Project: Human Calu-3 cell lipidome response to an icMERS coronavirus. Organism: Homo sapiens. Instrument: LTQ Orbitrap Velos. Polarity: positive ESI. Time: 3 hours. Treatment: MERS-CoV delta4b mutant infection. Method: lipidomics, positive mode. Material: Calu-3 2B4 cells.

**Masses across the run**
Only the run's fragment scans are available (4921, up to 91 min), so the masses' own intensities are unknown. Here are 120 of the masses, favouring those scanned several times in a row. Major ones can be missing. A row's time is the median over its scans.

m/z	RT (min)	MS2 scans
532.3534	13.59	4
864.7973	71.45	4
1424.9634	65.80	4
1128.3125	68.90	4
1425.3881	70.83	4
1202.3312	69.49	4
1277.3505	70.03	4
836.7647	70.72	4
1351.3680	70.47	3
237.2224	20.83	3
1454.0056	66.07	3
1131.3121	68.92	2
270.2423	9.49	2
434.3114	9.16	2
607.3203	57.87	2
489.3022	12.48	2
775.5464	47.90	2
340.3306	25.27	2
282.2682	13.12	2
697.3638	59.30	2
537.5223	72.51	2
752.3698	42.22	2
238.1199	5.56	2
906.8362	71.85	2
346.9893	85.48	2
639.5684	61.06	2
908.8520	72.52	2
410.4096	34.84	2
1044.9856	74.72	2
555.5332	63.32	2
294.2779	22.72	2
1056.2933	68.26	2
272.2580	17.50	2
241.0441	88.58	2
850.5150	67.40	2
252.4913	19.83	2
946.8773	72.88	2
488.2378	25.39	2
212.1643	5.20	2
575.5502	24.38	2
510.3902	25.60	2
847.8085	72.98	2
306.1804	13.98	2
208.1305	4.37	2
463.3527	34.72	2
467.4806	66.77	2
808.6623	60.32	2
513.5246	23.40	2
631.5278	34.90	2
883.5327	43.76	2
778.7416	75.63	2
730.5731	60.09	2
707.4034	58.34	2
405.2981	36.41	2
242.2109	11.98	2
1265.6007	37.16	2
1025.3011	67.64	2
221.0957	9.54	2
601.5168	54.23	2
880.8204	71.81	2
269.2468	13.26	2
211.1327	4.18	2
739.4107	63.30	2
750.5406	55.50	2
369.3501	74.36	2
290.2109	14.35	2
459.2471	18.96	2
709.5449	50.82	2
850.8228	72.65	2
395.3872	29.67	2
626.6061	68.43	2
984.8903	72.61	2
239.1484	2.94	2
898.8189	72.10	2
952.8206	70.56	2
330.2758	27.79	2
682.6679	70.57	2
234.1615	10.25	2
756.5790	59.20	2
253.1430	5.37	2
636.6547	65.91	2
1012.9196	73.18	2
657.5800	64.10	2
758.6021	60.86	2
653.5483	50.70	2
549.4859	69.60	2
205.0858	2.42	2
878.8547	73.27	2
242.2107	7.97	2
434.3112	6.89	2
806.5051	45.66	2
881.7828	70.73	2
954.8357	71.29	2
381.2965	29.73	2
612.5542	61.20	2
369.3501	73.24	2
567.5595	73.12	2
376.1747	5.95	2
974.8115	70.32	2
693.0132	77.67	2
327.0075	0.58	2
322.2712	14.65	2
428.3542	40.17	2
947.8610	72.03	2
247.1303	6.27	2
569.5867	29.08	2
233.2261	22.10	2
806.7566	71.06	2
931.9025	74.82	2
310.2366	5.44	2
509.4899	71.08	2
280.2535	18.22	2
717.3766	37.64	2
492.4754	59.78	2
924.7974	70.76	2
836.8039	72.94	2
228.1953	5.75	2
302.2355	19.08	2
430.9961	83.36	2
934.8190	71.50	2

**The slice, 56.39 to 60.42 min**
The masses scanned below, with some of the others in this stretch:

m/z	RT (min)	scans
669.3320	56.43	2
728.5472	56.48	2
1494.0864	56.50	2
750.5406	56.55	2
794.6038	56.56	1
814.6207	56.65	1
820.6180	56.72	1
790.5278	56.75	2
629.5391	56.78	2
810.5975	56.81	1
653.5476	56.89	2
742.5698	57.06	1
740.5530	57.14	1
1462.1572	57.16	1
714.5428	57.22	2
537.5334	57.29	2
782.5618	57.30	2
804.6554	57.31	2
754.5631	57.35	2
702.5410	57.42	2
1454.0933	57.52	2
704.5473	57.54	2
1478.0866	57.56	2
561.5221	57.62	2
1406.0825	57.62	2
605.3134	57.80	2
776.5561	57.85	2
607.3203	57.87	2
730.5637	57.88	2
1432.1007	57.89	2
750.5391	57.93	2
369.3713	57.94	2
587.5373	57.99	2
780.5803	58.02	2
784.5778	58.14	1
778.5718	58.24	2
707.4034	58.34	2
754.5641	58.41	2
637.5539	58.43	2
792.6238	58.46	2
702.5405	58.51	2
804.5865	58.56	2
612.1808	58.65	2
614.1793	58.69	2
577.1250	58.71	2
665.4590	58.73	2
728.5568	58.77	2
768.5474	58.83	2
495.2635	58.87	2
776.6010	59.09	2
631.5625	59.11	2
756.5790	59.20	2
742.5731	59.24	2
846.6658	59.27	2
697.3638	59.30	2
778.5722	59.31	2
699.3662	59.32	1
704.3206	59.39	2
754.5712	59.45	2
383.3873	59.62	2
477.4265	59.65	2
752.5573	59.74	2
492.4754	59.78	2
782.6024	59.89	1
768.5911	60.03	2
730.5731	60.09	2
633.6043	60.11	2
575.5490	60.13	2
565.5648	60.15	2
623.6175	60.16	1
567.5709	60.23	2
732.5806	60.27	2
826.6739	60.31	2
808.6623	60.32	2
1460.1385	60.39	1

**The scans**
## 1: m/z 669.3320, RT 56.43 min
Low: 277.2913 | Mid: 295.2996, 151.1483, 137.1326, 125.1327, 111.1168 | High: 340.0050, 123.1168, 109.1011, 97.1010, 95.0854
Low-mass fragments fit 151.1483 C11H19+, 137.1326 C10H17+, 125.1327 C9H17+, 123.1168 C9H15+, 111.1168 C8H15+, 109.1011 C8H13+, 97.1010 C7H13+, 95.0854 C7H11+.

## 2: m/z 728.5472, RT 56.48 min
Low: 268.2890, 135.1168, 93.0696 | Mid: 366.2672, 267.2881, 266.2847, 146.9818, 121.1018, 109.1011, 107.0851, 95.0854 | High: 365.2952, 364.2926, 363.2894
Low-mass fragments fit 121.1018 C9H13+, 109.1011 C8H13+, 107.0851 C8H11+, 95.0854 C7H11+.

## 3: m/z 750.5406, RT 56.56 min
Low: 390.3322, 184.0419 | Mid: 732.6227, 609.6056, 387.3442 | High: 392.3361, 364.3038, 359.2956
Tentative composition C43H77NO7P+. A better scan would help confirm this.

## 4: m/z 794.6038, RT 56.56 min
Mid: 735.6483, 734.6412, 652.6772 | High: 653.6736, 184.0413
Tentative composition C46H85NO7P+. A better scan would help confirm this. Much of the strong signal is not assigned to this ion.

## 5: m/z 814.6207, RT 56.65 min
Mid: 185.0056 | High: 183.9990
Tentative composition C46H87NO8P+. What was isolated is the M+2 isotope of that ion.

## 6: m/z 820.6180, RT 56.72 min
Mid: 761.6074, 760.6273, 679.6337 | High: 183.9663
Tentative composition C48H87NO7P+. A better scan would help confirm this. Much of the strong signal is not assigned to this ion.

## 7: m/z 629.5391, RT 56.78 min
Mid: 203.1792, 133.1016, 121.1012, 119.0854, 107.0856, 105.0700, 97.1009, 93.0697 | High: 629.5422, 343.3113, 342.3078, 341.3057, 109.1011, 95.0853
Tentative composition C41H71O4+. What was isolated is the M+2 isotope of that ion.

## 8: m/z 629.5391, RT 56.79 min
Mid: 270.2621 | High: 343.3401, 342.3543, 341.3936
Tentative composition C41H71O4+. What was isolated is the M+2 isotope of that ion.

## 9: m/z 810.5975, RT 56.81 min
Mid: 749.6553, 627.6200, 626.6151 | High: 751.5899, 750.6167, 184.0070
Likely the lipid PC 38:4 (C46H84NO8P, [M+H]+).
Peak assignments: m/z 751.5899 C44H82NO6P+•

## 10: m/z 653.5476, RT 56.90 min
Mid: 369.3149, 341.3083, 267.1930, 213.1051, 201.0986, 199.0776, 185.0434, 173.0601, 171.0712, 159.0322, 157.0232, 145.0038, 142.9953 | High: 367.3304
The ion is C43H73O4+. A better scan would help confirm this. Much of the strong signal is not assigned to this ion.

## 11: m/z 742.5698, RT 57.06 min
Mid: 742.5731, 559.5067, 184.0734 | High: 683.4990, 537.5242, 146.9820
Tentative composition C40H82NNaO7P+. Class: Glycerophospholipids.
Peak assignments: m/z 146.9820 C2H5NaO4P+ | m/z 537.5242 C35H69O3+ | m/z 683.4990 C37H73NaO7P+ | m/z 742.5731 C40H82NNaO7P+ precursor

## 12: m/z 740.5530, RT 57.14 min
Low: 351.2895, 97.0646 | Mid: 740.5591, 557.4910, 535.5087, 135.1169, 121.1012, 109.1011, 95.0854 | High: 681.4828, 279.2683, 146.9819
C40H80NNaO7P+; most likely C40H80NO7P as [M+Na]+. No structure assigned. Class: Glycerophospholipids.
Peak assignments: m/z 95.0854 C7H11+ | m/z 97.0646 C6H9O+ | m/z 109.1011 C8H13+ | m/z 121.1012 C9H13+ | m/z 135.1169 C10H15+ | m/z 146.9819 C2H5NaO4P+ | m/z 279.2683 C19H35O+ | m/z 351.2895 C22H39O3+ | m/z 681.4828 C37H71NaO7P+ | m/z 740.5591 C40H80NNaO7P+ precursor

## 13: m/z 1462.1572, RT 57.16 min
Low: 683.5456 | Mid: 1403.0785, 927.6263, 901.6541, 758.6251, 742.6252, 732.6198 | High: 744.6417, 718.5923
Tentative composition C80H164N2NaO14P2+. This ion alone may not settle the call. Much of the strong signal is not assigned to this ion.

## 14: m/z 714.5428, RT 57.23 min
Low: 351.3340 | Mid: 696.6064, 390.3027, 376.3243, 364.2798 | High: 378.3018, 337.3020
The ion is C40H77NO7P+. Class: Glycerophospholipids. A better scan would help confirm this.
Peak assignments: m/z 378.3018 C23H40NO3+

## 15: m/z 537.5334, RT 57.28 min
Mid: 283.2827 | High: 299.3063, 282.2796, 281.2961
Tentatively N-[2-(hexadecanoylamino)ethyl]hexadecanamide, CCCCCCCCCCCCCCCC(=O)NCCNC(=O)CCCCCCCCCCCCCCC or a related isomer (C34H68N2O2, [M+H]+). Class: Fatty Acyls.
Peak assignments: m/z 281.2961 C18H37N2+ | m/z 282.2796 C18H36NO+ | m/z 299.3063 C18H39N2O+

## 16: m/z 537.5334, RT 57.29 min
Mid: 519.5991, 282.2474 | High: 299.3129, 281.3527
Tentative composition C34H69N2O2+. A better scan would help confirm this. Much of the strong signal is not assigned to this ion.

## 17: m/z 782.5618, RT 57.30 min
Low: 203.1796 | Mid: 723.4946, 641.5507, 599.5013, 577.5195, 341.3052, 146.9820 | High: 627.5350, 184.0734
Tentative composition C42H82NNaO8P+. A better scan would help confirm this.
Peak assignments: m/z 146.9820 C2H5NaO4P+ | m/z 203.1796 C15H23+ | m/z 341.3052 C21H41O3+ | m/z 723.4946 C39H73NaO8P+

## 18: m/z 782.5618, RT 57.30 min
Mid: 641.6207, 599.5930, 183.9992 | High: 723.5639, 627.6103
Likely the lipid PC 34:1 (C42H82NO8P, [M+Na]+). A better scan would help confirm this.
Peak assignments: m/z 183.9992 CH8NNaO6P+

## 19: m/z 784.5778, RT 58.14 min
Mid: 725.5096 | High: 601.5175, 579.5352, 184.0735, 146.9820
Tentative composition C42H84NNaO8P+. Class: Glycerophospholipids.
Peak assignments: m/z 146.9820 C2H5NaO4P+ | m/z 725.5096 C39H75NaO8P+

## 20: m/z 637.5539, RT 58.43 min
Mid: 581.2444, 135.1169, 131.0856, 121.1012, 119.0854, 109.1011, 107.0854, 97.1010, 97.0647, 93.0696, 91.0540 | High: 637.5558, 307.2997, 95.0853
Tentative composition C43H73O3+.
Peak assignments: m/z 91.0540 C7H7+ | m/z 93.0696 C7H9+ | m/z 95.0853 C7H11+ | m/z 97.0647 C6H9O+ | m/z 97.1010 C7H13+ | m/z 107.0854 C8H11+ | m/z 109.1011 C8H13+ | m/z 119.0854 C9H11+ | m/z 121.1012 C9H13+ | m/z 131.0856 C10H11+ | m/z 135.1169 C10H15+ | m/z 307.2997 C21H39O+ | m/z 637.5558 C43H73O3+ precursor

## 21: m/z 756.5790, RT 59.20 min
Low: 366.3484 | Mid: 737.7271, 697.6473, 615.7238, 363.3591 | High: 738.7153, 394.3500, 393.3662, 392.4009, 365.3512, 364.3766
Tentative composition C43H81NO7P+. What was isolated is the M+2 isotope of that ion.

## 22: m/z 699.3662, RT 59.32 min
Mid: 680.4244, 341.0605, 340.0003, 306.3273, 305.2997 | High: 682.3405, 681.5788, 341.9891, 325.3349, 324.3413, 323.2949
Formula candidates: C32H56N2NaO13+ 0.13. Neutral losses: NH3 to 682.3405.

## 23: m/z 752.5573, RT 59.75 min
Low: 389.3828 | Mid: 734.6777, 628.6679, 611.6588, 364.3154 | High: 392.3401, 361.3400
Tentative composition C43H79NO7P+. A better scan would help confirm this.

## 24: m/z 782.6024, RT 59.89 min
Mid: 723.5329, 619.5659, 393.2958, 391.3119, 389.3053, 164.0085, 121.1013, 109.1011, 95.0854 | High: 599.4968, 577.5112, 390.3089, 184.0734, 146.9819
Neutral losses: C3H9N to 723.5329. Low-mass fragments fit 121.1013 C9H13+, 109.1011 C8H13+, 95.0854 C7H11+.

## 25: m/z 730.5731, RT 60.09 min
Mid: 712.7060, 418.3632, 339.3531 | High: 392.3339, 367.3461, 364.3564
The ion is C41H81NO7P+. Class: Glycerophospholipids. A better scan would help confirm this.
Peak assignments: m/z 364.3564 C24H46NO+

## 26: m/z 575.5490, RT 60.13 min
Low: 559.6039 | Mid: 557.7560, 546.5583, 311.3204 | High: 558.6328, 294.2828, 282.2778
The ion is C37H71N2O2+. A better scan would help confirm this. Much of the strong signal is not assigned to this ion.

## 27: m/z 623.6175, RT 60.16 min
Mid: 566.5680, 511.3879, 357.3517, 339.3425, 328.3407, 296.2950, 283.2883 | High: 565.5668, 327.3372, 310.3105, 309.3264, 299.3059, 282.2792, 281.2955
Tentative composition C38H79N4O2+. A better scan would help confirm this.
Peak assignments: m/z 281.2955 C18H37N2+ | m/z 282.2792 C18H36NO+ | m/z 296.2950 C19H38NO+ | m/z 299.3059 C18H39N2O+ | m/z 309.3264 C20H41N2+ | m/z 310.3105 C20H40NO+ | m/z 327.3372 C20H43N2O+ | m/z 565.5668 C36H73N2O2+
Chance of each structure for C38H78N4O2 [M+H]+: CCCCCCCCCCCCCCCC(=O)NCCNCCNCCNC(=O)CCCCCCCCCCCCCCC: 0.27 | something else: 0.73

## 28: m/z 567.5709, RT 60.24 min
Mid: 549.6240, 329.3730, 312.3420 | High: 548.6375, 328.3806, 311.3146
Tentative composition C36H73N2O2+. What was isolated is the M+2 isotope of that ion.

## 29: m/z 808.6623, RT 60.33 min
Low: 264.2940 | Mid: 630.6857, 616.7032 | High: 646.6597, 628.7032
The ion is C48H90NO8+. A better scan would help confirm this. Much of the strong signal is not assigned to this ion.

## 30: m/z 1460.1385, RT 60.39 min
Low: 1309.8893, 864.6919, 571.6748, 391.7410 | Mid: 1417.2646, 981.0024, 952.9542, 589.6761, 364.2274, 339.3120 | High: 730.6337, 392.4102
Tentative composition C82H161N2O14P2+. This ion alone may not settle the call. Much of the strong signal is not assigned to this ion.

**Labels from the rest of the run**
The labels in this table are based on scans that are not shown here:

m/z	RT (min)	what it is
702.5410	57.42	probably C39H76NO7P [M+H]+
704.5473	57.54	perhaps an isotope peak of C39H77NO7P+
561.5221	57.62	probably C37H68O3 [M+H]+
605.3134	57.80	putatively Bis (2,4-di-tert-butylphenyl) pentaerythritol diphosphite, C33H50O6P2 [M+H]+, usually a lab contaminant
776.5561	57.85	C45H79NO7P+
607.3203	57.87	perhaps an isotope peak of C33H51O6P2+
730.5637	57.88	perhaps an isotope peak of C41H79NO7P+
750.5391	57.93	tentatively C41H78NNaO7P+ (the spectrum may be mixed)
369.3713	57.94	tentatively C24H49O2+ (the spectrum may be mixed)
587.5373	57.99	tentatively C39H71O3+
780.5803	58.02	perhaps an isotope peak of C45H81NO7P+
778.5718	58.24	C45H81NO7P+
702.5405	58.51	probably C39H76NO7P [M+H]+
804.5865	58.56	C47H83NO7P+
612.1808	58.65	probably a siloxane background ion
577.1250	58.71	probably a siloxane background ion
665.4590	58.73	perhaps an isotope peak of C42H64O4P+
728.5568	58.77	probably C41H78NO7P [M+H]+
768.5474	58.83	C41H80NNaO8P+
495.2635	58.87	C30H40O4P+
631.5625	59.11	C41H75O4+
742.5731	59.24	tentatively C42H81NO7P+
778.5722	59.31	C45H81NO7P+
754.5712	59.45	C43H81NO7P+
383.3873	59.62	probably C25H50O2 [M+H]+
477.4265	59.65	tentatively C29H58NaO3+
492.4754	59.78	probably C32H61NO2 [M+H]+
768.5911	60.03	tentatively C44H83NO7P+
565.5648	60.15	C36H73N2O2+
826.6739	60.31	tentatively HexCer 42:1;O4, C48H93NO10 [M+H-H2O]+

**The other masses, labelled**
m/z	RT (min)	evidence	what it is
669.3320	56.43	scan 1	unassigned
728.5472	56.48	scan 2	unassigned
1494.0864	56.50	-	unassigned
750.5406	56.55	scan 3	tentatively C43H77NO7P+
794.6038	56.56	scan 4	tentatively C46H85NO7P+ (the spectrum may be mixed)
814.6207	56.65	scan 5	perhaps an isotope peak of C46H87NO8P+
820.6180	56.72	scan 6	tentatively C48H87NO7P+ (the spectrum may be mixed)
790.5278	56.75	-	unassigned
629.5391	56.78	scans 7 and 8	perhaps an isotope peak of C41H71O4+
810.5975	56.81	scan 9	likely PC 38:4, C46H84NO8P [M+H]+
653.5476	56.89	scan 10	probably C43H73O4+ (the spectrum may be mixed)
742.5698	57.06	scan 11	tentatively C40H82NNaO7P+
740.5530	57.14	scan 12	probably C40H80NO7P [M+Na]+
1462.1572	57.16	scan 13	tentatively C80H164N2NaO14P2+ (the spectrum may be mixed)
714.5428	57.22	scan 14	probably C40H77NO7P+
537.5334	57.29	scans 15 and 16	tentatively N-[2-(hexadecanoylamino)ethyl]hexadecanamide or an isomer, C34H68N2O2 [M+H]+, usually a lab contaminant
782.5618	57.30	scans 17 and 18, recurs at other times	likely PC 34:1, C42H82NO8P [M+Na]+ (perhaps background, or a peak's tail)
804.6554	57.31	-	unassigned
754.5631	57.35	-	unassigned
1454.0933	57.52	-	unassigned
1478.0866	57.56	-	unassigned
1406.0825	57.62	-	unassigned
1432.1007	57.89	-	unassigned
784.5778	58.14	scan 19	tentatively C42H84NNaO8P+
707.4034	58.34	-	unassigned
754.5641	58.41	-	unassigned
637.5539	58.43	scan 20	tentatively C43H73O3+
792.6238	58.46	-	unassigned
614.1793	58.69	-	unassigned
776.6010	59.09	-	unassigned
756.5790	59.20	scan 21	perhaps an isotope peak of C43H81NO7P+
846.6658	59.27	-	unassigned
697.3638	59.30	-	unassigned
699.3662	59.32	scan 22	unassigned
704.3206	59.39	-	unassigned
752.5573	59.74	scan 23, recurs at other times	tentatively C43H79NO7P+ (perhaps background, or a peak's tail)
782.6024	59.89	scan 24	unassigned
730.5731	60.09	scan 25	probably C41H81NO7P+
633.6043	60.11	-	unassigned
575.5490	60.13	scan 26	probably C37H71N2O2+ (the spectrum may be mixed)
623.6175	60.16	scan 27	tentatively C38H79N4O2+
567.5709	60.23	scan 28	perhaps an isotope peak of C36H73N2O2+
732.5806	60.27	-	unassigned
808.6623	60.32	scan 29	probably C48H90NO8+ (the spectrum may be mixed)
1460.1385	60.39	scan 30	tentatively C82H161N2O14P2+ (the spectrum may be mixed)